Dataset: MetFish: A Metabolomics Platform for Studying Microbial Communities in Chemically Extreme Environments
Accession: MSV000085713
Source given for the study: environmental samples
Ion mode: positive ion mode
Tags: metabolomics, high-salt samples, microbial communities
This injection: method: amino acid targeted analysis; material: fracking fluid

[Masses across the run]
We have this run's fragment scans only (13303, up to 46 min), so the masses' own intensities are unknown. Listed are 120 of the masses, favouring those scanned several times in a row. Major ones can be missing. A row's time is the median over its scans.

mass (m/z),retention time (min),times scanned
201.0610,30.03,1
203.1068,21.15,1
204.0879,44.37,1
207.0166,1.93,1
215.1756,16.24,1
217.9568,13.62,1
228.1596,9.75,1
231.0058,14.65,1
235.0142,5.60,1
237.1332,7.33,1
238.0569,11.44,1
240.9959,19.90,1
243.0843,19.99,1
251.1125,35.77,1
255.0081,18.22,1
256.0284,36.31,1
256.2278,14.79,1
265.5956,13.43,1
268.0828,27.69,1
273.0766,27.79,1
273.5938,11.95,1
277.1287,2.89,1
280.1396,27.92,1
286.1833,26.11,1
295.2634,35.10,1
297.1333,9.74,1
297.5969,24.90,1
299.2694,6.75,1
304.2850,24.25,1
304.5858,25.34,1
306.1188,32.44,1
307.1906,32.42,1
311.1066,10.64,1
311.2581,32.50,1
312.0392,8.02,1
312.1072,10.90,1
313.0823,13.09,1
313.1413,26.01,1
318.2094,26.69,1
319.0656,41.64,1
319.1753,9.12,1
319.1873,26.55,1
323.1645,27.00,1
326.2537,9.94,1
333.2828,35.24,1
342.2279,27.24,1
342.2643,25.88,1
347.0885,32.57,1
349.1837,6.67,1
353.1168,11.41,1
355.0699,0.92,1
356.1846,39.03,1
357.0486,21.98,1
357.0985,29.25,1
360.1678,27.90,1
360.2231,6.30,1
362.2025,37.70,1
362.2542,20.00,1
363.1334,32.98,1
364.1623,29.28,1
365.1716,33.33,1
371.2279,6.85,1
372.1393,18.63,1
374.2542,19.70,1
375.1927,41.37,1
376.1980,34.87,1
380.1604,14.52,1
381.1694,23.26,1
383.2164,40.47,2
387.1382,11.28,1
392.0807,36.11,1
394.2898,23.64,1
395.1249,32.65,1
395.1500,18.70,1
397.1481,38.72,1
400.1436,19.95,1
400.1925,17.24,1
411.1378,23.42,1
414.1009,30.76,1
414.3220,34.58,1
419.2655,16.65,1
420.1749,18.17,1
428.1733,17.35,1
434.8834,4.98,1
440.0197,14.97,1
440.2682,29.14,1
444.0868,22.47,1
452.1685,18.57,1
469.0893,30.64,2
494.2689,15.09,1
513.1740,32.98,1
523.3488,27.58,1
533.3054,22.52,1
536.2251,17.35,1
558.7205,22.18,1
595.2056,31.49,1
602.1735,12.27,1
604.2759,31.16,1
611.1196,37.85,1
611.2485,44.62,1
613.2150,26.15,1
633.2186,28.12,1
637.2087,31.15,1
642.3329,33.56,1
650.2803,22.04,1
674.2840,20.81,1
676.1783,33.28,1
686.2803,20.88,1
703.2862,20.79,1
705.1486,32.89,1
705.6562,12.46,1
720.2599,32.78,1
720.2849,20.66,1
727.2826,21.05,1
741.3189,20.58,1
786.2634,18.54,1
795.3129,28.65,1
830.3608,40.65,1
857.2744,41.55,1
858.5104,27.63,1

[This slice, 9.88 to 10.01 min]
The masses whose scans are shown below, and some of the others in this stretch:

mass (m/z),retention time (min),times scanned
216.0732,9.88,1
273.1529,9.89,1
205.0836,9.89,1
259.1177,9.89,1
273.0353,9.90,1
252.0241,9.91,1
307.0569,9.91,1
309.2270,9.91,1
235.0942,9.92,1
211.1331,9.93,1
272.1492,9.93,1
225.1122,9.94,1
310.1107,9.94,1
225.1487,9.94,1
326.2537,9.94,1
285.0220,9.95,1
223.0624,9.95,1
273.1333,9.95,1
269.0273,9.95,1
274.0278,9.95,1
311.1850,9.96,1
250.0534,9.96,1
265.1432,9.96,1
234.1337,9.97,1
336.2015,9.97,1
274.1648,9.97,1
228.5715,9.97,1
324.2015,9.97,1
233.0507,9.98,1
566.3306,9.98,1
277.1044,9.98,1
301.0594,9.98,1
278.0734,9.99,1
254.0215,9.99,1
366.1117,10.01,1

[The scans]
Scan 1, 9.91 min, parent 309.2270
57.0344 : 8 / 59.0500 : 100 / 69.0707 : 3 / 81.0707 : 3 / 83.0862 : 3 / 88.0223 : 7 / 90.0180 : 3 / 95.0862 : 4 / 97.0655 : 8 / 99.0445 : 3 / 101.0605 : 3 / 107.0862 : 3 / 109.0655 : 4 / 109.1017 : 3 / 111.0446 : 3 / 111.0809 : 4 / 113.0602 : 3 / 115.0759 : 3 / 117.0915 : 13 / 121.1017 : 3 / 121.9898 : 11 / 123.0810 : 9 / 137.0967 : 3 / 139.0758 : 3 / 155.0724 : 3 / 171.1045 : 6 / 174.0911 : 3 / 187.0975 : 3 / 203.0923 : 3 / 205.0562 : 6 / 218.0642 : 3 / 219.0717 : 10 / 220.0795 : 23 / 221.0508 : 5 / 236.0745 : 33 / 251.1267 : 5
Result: Tentatively PPG (5), CC(O)COC(C)COC(C)COC(C)COC(C)CO or a related isomer (C15H32O6, [M+H]+).
Ranked candidates for C15H32O6 [M+H]+: PPG (5), CC(O)COC(C)COC(C)COC(C)COC(C)CO: 43% | CC(O)COC(C)COCC(C)OCC(C)OCC(C)O: 6% | 2-[2-(2-hydroxypropoxy)propoxy]-7-methyloctane-1,5,7-triol, CC(O)COC(C)COC(CO)CCC(O)CC(C)(C)O: 4% | other: 47%
Fragment ions: 123.0810 = C8H11O+ | 117.0915 = C6H13O2+ | 111.0809 = C7H11O+ | 109.0655 = C7H9O+ | 97.0655 = C6H9O+ | 95.0862 = C7H11+ | 59.0500 = C3H7O+ | 57.0344 = C3H5O+

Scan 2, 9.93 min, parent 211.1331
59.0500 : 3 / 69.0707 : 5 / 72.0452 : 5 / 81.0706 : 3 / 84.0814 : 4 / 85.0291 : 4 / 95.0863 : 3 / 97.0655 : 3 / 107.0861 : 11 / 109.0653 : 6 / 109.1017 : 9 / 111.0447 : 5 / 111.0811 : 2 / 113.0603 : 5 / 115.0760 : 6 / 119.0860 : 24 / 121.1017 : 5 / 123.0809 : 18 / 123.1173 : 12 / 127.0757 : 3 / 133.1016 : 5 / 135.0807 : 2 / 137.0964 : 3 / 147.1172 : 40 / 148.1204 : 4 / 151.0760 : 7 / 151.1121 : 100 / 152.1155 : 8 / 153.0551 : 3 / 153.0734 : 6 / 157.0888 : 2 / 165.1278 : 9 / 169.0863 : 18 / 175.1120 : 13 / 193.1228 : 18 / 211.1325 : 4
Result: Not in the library, but it fragments like Methyl jasmonate (CCC=CCC1C(=O)CCC1CC(=O)OC) offset by -14.0157 = -CH2. Formula C12H18O3, [M+H]+. The scaffold is a hypothesis.
Fragment ions: 211.1325 = C12H19O3+ precursor | 193.1228 = C12H17O2+ | 175.1120 = C12H15O+ | 169.0863 = C9H13O3+ | 165.1278 = C11H17O+ | 151.1121 = C10H15O+ | 151.0760 = C9H11O2+ | 147.1172 = C11H15+ | 137.0964 = C9H13O+ | 135.0807 = C9H11O+ | 133.1016 = C10H13+ | 123.1173 = C9H15+ | 123.0809 = C8H11O+ | 121.1017 = C9H13+ | 119.0860 = C9H11+ | 111.0811 = C7H11O+ | 109.1017 = C8H13+ | 109.0653 = C7H9O+ | 107.0861 = C8H11+ | 97.0655 = C6H9O+ | 95.0863 = C7H11+ | 81.0706 = C6H9+ | 69.0707 = C5H9+

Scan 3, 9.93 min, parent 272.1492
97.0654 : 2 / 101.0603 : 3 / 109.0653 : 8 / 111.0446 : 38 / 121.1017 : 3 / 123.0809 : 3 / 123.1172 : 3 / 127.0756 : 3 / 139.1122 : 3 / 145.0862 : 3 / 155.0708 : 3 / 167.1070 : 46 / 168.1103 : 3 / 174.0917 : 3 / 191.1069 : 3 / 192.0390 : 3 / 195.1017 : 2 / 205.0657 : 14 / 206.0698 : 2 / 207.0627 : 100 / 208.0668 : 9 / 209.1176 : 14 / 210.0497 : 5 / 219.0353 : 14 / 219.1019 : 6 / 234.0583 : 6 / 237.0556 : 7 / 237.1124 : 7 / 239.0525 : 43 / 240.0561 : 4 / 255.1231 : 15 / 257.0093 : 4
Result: Likely formula C13H18O5 ([M+NH4]+, ion C13H22NO5+).

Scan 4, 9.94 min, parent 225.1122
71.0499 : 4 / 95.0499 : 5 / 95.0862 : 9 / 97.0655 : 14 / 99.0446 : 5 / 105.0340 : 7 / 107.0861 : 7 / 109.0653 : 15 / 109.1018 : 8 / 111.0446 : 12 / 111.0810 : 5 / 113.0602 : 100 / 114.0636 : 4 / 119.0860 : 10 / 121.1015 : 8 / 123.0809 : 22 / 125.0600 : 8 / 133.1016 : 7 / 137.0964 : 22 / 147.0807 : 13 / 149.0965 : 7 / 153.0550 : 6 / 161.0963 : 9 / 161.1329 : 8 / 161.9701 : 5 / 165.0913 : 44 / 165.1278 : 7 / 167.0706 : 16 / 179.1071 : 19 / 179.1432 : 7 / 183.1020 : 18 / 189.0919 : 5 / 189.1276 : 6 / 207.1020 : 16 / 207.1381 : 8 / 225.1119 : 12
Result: Composition C12H17O4+; not identified further.
Fragment ions: 225.1119 = C12H17O4+ precursor | 207.1020 = C12H15O3+ | 189.0919 = C12H13O2+ | 183.1020 = C10H15O3+ | 179.1071 = C11H15O2+ | 167.0706 = C9H11O3+ | 165.0913 = C10H13O2+ | 161.0963 = C11H13O+ | 153.0550 = C8H9O3+ | 149.0965 = C10H13O+ | 147.0807 = C10H11O+ | 137.0964 = C9H13O+ | 133.1016 = C10H13+ | 125.0600 = C7H9O2+ | 123.0809 = C8H11O+ | 121.1015 = C9H13+ | 119.0860 = C9H11+ | 113.0602 = C6H9O2+ | 111.0810 = C7H11O+ | 111.0446 = C6H7O2+ | 109.1018 = C8H13+ | 109.0653 = C7H9O+ | 107.0861 = C8H11+ | 105.0340 = C7H5O+ | 99.0446 = C5H7O2+ | 97.0655 = C6H9O+ | 95.0862 = C7H11+ | 95.0499 = C6H7O+ | 71.0499 = C4H7O+

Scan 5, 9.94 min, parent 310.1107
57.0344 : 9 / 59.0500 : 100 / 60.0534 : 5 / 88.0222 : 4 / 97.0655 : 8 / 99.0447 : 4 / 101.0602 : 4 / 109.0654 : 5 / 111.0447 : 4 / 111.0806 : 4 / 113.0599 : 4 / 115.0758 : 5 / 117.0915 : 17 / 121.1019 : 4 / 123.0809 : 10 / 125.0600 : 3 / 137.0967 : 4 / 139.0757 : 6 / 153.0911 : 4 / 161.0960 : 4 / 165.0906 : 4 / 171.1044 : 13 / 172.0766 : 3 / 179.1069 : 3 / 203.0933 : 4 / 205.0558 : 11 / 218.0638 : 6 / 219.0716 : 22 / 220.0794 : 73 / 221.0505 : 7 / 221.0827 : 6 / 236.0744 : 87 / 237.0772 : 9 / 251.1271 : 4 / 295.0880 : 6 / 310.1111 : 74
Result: Tentative composition C15H20NO4S+.
Fragment ions: 310.1111 = C15H20NO4S+ precursor | 236.0744 = C12H14NO2S+ | 220.0794 = C12H14NOS+ | 219.0716 = C12H13NOS+• | 218.0638 = C12H12NOS+ | 205.0558 = C11H11NOS+• | 139.0757 = C8H11O2+ | 123.0809 = C8H11O+ | 117.0915 = C6H13O2+ | 115.0758 = C6H11O2+ | 111.0806 = C7H11O+ | 111.0447 = C6H7O2+ | 109.0654 = C7H9O+ | 97.0655 = C6H9O+ | 59.0500 = C3H7O+ | 57.0344 = C3H5O+

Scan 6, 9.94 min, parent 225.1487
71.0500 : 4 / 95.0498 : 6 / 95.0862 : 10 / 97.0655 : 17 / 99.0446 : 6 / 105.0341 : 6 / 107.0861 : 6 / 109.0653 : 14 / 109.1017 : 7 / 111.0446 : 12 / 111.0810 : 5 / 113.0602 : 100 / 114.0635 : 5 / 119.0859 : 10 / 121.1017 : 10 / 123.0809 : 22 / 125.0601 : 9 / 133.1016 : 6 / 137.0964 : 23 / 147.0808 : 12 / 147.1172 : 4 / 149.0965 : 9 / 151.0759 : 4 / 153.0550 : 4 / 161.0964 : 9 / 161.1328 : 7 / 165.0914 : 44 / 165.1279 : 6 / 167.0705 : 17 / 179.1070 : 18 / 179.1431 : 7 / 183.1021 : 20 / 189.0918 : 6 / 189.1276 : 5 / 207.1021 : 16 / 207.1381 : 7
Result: Composition C13H21O3+; not identified further.
Fragment ions: 207.1381 = C13H19O2+ | 189.1276 = C13H17O+ | 183.1021 = C10H15O3+ | 179.1431 = C12H19O+ | 179.1070 = C11H15O2+ | 167.0705 = C9H11O3+ | 165.1279 = C11H17O+ | 165.0914 = C10H13O2+ | 161.1328 = C12H17+ | 161.0964 = C11H13O+ | 153.0550 = C8H9O3+ | 149.0965 = C10H13O+ | 147.1172 = C11H15+ | 147.0808 = C10H11O+ | 137.0964 = C9H13O+ | 133.1016 = C10H13+ | 125.0601 = C7H9O2+ | 123.0809 = C8H11O+ | 121.1017 = C9H13+ | 119.0859 = C9H11+ | 113.0602 = C6H9O2+ | 111.0810 = C7H11O+ | 111.0446 = C6H7O2+ | 109.1017 = C8H13+ | 109.0653 = C7H9O+ | 107.0861 = C8H11+ | 105.0341 = C7H5O+ | 99.0446 = C5H7O2+ | 97.0655 = C6H9O+ | 95.0862 = C7H11+ | 95.0498 = C6H7O+ | 71.0500 = C4H7O+

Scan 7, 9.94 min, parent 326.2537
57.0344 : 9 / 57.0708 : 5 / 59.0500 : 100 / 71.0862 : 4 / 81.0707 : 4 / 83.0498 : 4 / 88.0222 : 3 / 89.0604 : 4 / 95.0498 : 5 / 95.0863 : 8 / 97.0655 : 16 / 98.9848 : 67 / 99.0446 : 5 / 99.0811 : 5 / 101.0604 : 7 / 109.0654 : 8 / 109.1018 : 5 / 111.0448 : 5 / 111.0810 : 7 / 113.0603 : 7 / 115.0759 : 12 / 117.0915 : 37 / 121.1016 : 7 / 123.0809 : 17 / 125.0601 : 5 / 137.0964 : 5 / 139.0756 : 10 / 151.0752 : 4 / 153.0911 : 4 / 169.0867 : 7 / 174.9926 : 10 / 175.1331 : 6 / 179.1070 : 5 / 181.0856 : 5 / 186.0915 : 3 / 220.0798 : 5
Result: Comes out with scan 1, and the two masses fit one molecule, C15H32O6, as [M+H]+ there and [M+NH4]+ here. Tentatively PPG (5), CC(O)COC(C)COC(C)COC(C)COC(C)CO (C15H32O6, [M+NH4]+).
Ranked candidates for C15H32O6 [M+NH4]+: PPG (5), CC(O)COC(C)COC(C)COC(C)COC(C)CO: 53% | other: 47%
Fragment ions: 179.1070 = C11H15O2+ | 175.1331 = C9H19O3+ | 169.0867 = C9H13O3+ | 139.0756 = C8H11O2+ | 137.0964 = C9H13O+ | 125.0601 = C7H9O2+ | 123.0809 = C8H11O+ | 121.1016 = C9H13+ | 117.0915 = C6H13O2+ | 115.0759 = C6H11O2+ | 113.0603 = C6H9O2+ | 111.0810 = C7H11O+ | 111.0448 = C6H7O2+ | 109.1018 = C8H13+ | 109.0654 = C7H9O+ | 101.0604 = C5H9O2+ | 99.0811 = C6H11O+ | 99.0446 = C5H7O2+ | 97.0655 = C6H9O+ | 95.0863 = C7H11+ | 95.0498 = C6H7O+ | 81.0707 = C6H9+ | 59.0500 = C3H7O+ | 57.0708 = C4H9+ | 57.0344 = C3H5O+

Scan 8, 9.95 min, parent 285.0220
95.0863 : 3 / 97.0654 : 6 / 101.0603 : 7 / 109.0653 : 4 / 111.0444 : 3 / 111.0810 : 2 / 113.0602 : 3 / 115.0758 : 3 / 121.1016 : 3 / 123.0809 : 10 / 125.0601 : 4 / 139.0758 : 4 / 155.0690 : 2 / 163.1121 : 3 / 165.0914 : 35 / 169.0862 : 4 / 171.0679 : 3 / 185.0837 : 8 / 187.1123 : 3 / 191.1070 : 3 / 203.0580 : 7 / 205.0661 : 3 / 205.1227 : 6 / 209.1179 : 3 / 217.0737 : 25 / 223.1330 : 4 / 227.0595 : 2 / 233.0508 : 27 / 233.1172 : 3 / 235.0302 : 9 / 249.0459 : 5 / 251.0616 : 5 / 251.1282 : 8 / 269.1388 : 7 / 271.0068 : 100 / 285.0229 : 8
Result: Likely metal adduct ion.

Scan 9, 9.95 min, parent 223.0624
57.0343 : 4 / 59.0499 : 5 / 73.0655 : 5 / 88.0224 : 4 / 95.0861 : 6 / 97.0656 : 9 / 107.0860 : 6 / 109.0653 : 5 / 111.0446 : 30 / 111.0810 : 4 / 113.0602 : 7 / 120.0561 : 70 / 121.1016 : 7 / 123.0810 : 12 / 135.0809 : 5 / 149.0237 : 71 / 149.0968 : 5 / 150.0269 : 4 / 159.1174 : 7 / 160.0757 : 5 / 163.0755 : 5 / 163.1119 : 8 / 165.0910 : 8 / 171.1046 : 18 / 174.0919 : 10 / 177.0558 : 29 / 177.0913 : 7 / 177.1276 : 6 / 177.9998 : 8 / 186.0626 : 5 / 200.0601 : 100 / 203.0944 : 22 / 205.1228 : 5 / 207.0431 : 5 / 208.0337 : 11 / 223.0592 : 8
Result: Small ions: 135.0809 C9H11O+, 113.0602 C6H9O2+, 111.0446 C6H7O2+, 107.0860 C8H11+, 97.0656 C6H9O+, 95.0861 C7H11+, 73.0655 C4H9O+, 59.0499 C3H7O+.

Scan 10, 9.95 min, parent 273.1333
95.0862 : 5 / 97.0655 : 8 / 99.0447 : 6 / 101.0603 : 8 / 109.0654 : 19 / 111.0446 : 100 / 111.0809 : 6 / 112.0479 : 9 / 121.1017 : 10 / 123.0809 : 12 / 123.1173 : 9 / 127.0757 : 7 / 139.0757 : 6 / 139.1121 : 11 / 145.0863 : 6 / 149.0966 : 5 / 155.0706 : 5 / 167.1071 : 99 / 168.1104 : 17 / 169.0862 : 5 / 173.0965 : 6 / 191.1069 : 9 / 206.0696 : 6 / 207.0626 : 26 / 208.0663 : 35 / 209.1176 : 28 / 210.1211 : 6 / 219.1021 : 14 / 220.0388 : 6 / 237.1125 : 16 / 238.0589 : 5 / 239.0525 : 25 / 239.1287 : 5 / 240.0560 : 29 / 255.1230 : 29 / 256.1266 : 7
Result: Composition C13H21O6+; not identified further.
Fragment ions: 255.1230 = C13H19O5+ | 237.1125 = C13H17O4+ | 219.1021 = C13H15O3+ | 209.1176 = C12H17O3+ | 191.1069 = C12H15O2+ | 173.0965 = C12H13O+ | 169.0862 = C9H13O3+ | 167.1071 = C10H15O2+ | 155.0706 = C8H11O3+ | 149.0966 = C10H13O+ | 145.0863 = C7H13O3+ | 139.1121 = C9H15O+ | 139.0757 = C8H11O2+ | 127.0757 = C7H11O2+ | 123.1173 = C9H15+ | 123.0809 = C8H11O+ | 121.1017 = C9H13+ | 111.0809 = C7H11O+ | 111.0446 = C6H7O2+ | 109.0654 = C7H9O+ | 101.0603 = C5H9O2+ | 99.0447 = C5H7O2+ | 97.0655 = C6H9O+ | 95.0862 = C7H11+

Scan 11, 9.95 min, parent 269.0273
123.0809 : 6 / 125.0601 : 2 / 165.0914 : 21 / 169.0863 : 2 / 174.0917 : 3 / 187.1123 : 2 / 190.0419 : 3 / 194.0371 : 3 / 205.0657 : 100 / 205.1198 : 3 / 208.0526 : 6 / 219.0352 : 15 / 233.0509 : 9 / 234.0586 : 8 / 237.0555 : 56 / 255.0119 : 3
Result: Ranked ion formulas (unconfirmed): C15H9O3S+ 0.29.

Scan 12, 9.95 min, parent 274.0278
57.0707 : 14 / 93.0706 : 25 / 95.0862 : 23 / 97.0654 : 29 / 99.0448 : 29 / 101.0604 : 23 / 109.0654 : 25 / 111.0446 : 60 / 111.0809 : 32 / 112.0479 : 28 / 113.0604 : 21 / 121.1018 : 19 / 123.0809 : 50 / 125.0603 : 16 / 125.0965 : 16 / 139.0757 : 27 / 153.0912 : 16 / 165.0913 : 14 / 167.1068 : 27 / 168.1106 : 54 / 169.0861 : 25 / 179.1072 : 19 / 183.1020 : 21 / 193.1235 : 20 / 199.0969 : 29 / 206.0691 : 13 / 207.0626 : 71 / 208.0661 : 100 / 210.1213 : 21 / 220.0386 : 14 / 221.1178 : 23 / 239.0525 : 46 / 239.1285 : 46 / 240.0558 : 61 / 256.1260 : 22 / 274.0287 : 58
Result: Small ions: 57.0707 C4H9+.

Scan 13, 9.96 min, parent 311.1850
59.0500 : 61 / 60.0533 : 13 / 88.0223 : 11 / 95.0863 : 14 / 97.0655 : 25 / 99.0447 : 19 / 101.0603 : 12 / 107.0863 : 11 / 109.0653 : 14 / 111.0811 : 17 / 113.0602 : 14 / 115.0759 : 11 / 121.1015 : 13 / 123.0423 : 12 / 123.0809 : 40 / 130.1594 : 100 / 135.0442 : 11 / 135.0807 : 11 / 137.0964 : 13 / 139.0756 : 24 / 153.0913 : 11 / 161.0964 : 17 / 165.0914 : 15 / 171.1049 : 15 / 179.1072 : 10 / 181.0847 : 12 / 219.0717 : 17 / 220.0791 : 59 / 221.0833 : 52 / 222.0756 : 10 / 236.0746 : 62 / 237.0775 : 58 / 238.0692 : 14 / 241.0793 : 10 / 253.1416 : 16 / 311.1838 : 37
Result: Small ions: 130.1594 C8H20N+, 123.0809 C8H11O+, 121.1015 C9H13+, 115.0759 C6H11O2+, 113.0602 C6H9O2+, 111.0811 C7H11O+, 109.0653 C7H9O+, 107.0863 C8H11+, 101.0603 C5H9O2+, 99.0447 C5H7O2+, 97.0655 C6H9O+, 95.0863 C7H11+, 59.0500 C3H7O+.

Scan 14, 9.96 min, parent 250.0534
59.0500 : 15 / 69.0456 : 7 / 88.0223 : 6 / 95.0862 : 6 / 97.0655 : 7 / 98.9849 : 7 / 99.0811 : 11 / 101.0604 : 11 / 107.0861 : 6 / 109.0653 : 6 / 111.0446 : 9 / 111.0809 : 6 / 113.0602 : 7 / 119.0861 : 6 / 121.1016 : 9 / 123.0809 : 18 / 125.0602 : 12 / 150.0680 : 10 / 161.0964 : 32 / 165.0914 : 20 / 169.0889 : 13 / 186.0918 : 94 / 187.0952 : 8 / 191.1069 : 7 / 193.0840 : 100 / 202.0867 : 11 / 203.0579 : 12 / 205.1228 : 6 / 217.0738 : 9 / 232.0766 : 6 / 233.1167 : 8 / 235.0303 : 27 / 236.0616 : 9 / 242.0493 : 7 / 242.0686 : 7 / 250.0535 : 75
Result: Tentative composition C12H12NO3S+. This ion alone may not settle the call.

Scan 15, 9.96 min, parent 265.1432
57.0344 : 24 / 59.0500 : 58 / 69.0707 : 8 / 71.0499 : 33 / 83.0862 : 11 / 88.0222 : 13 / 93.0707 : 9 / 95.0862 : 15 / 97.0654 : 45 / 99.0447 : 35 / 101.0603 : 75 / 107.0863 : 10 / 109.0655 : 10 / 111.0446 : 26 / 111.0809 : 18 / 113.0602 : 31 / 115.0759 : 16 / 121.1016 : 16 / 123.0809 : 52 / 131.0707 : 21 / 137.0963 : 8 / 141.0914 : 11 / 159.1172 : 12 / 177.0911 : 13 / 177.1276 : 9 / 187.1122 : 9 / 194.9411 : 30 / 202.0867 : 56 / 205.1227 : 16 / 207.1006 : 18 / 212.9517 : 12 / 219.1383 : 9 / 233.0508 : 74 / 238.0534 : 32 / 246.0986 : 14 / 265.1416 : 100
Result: Losses from the precursor: CH2O2 to 219.1383, C2H4O2 to 205.1227. Small ions: 159.1172 C12H15+, 131.0707 C6H11O3+, 123.0809 C8H11O+, 121.1016 C9H13+, 115.0759 C6H11O2+, 113.0602 C6H9O2+, 111.0809 C7H11O+, 111.0446 C6H7O2+, 109.0655 C7H9O+, 107.0863 C8H11+, 101.0603 C5H9O2+, 99.0447 C5H7O2+, 97.0654 C6H9O+, 95.0862 C7H11+, 93.0707 C7H9+, 83.0862 C6H11+, 71.0499 C4H7O+, 69.0707 C5H9+, 59.0500 C3H7O+, 57.0344 C3H5O+.

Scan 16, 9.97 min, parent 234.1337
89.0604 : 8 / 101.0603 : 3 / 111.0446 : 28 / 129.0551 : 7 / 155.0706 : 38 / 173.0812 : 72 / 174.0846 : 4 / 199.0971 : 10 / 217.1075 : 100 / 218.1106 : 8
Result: Composition C10H20NO5+; not identified further.
Fragment ions: 217.1075 = C10H17O5+ | 199.0971 = C10H15O4+ | 173.0812 = C8H13O4+ | 155.0706 = C8H11O3+ | 129.0551 = C6H9O3+ | 111.0446 = C6H7O2+ | 89.0604 = C4H9O2+

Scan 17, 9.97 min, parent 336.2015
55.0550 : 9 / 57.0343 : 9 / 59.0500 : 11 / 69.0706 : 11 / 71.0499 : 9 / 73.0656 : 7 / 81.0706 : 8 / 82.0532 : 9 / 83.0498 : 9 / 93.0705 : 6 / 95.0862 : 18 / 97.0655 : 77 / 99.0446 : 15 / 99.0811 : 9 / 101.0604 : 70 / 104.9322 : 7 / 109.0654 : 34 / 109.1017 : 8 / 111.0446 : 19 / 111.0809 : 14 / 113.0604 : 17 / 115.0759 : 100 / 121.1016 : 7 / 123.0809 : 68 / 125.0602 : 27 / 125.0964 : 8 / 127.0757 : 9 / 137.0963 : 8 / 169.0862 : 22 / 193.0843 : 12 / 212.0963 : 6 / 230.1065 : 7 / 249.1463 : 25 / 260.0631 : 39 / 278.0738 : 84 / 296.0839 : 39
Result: Small ions: 125.0602 C7H9O2+, 123.0809 C8H11O+, 121.1016 C9H13+, 115.0759 C6H11O2+, 113.0604 C6H9O2+, 111.0809 C7H11O+, 111.0446 C6H7O2+, 109.1017 C8H13+, 109.0654 C7H9O+, 101.0604 C5H9O2+, 99.0811 C6H11O+, 99.0446 C5H7O2+, 97.0655 C6H9O+, 95.0862 C7H11+, 93.0705 C7H9+, 83.0498 C5H7O+, 81.0706 C6H9+, 73.0656 C4H9O+, 71.0499 C4H7O+, 69.0706 C5H9+, 59.0500 C3H7O+, 57.0343 C3H5O+, 55.0550 C4H7+.

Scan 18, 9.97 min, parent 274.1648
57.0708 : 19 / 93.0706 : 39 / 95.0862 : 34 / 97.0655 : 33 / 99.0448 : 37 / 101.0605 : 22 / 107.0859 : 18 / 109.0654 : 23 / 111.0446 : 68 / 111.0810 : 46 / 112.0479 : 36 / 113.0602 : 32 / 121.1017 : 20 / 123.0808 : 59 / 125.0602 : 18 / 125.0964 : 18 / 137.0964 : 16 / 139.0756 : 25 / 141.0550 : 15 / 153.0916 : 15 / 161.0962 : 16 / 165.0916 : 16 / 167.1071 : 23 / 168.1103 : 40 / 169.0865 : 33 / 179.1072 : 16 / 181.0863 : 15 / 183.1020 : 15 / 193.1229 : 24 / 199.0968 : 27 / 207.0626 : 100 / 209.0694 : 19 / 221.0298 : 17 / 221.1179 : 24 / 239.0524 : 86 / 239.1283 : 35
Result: Tentative composition C13H24NO5+. This scan alone may not settle the call.
Ranked candidates for C13H20O5 [M+NH4]+: CC1CC(C)(C2OC(=O)C(C)C(O)C2C)OC1=O: 23% | CC(=O)C1(C)CC2(O)CC(C)(C(C)=O)OC2(C)O1: 5% | other: 72%
Fragment ions: 239.1283 = C13H19O4+ | 221.1179 = C13H17O3+ | 199.0968 = C10H15O4+ | 193.1229 = C12H17O2+ | 183.1020 = C10H15O3+ | 181.0863 = C10H13O3+ | 179.1072 = C11H15O2+ | 169.0865 = C9H13O3+ | 167.1071 = C10H15O2+ | 165.0916 = C10H13O2+ | 161.0962 = C11H13O+ | 153.0916 = C9H13O2+ | 141.0550 = C7H9O3+ | 139.0756 = C8H11O2+ | 137.0964 = C9H13O+ | 125.0964 = C8H13O+ | 125.0602 = C7H9O2+ | 123.0808 = C8H11O+ | 121.1017 = C9H13+ | 113.0602 = C6H9O2+ | 111.0810 = C7H11O+ | 111.0446 = C6H7O2+ | 109.0654 = C7H9O+ | 107.0859 = C8H11+ | 101.0605 = C5H9O2+ | 99.0448 = C5H7O2+ | 97.0655 = C6H9O+ | 95.0862 = C7H11+ | 93.0706 = C7H9+ | 57.0708 = C4H9+

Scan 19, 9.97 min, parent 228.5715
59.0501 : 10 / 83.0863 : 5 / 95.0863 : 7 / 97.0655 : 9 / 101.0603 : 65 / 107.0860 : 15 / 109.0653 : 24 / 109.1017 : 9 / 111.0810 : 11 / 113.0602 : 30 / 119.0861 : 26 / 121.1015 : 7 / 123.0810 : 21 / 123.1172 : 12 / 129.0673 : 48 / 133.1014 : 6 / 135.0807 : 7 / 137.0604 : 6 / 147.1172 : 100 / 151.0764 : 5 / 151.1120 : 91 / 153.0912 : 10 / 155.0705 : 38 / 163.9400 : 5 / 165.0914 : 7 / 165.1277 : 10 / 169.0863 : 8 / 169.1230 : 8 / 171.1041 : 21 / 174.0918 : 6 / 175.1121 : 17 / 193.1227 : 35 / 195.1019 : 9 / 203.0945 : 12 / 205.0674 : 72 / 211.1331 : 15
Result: No annotation.

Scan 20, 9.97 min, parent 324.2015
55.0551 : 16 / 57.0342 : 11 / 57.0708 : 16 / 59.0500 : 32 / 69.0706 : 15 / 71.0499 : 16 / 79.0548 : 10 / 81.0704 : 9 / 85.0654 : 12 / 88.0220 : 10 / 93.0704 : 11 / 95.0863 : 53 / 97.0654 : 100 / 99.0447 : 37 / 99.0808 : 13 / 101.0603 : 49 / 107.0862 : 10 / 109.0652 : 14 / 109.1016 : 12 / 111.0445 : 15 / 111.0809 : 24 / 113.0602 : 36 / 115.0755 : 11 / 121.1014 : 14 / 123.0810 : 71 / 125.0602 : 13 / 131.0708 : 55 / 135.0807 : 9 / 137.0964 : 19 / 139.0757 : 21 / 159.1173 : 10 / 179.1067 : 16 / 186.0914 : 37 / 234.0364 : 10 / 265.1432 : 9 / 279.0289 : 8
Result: Likely formula C14H26O7 ([M+NH4]+, ion C14H30NO7+).
Fragment ions: 179.1067 = C11H15O2+ | 159.1173 = C12H15+ | 139.0757 = C8H11O2+ | 137.0964 = C9H13O+ | 135.0807 = C9H11O+ | 131.0708 = C6H11O3+ | 125.0602 = C7H9O2+ | 123.0810 = C8H11O+ | 121.1014 = C9H13+ | 115.0755 = C6H11O2+ | 113.0602 = C6H9O2+ | 111.0809 = C7H11O+ | 111.0445 = C6H7O2+ | 109.1016 = C8H13+ | 109.0652 = C7H9O+ | 107.0862 = C8H11+ | 101.0603 = C5H9O2+ | 99.0808 = C6H11O+ | 99.0447 = C5H7O2+ | 97.0654 = C6H9O+ | 95.0863 = C7H11+ | 93.0704 = C7H9+ | 85.0654 = C5H9O+ | 81.0704 = C6H9+ | 79.0548 = C6H7+ | 71.0499 = C4H7O+ | 69.0706 = C5H9+ | 59.0500 = C3H7O+ | 57.0708 = C4H9+ | 57.0342 = C3H5O+ | 55.0551 = C4H7+

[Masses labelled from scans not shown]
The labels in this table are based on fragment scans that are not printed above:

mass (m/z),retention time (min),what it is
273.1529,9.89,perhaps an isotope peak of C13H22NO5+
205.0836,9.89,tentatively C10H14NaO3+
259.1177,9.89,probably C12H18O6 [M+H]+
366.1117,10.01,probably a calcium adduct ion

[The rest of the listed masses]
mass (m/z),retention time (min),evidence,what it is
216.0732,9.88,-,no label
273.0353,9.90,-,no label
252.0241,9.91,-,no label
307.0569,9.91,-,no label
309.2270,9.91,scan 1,"tentatively PPG (5) or an isomer, C15H32O6 [M+H]+, usually a lab contaminant"
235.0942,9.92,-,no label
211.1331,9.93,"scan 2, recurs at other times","probably C12H18O3 [M+H]+ (perhaps background, or a peak's tail)"
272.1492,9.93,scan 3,probably C13H18O5 [M+NH4]+
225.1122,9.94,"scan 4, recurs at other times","C12H17O4+ (perhaps background, or a peak's tail)"
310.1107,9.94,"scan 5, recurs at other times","tentatively C15H20NO4S+ (perhaps background, or a peak's tail)"
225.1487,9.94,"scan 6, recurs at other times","C13H21O3+ (perhaps background, or a peak's tail)"
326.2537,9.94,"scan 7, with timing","probably [M+NH4]+ of the molecule that gives 309.2270 (tentatively PPG (5) or an isomer), usually a lab contaminant"
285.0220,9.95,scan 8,probably a metal adduct ion
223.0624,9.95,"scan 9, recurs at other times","no label (perhaps background, or a peak's tail)"
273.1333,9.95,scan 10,C13H21O6+
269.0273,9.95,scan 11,no label
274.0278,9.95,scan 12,no label
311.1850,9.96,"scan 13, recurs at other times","no label (perhaps background, or a peak's tail)"
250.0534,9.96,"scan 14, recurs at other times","tentatively C12H12NO3S+ (perhaps background, or a peak's tail)"
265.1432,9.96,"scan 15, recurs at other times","no label (perhaps background, or a peak's tail)"
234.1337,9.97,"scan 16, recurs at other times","C10H20NO5+ (perhaps background, or a peak's tail)"
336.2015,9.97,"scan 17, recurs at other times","no label (perhaps background, or a peak's tail)"
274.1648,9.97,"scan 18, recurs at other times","tentatively C13H24NO5+ (perhaps background, or a peak's tail)"
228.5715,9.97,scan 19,no label
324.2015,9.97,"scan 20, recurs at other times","probably C14H26O7 [M+NH4]+ (perhaps background, or a peak's tail)"
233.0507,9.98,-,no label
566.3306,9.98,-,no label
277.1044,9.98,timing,probably [M+Na]+ of the molecule that gives 272.1492 (C13H18O5)
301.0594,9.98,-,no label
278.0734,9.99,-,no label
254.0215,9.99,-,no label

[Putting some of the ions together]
- At 9.91 min, 2 masses probably come from one molecule, tentatively PPG (5) or an isomer (C15H32O6), usually a lab contaminant: 309.2270 [M+H]+ and 326.2537 [M+NH4]+.
- At 9.93 min, 2 masses probably come from one molecule, C13H18O5: 272.1492 [M+NH4]+ and 277.1044 [M+Na]+.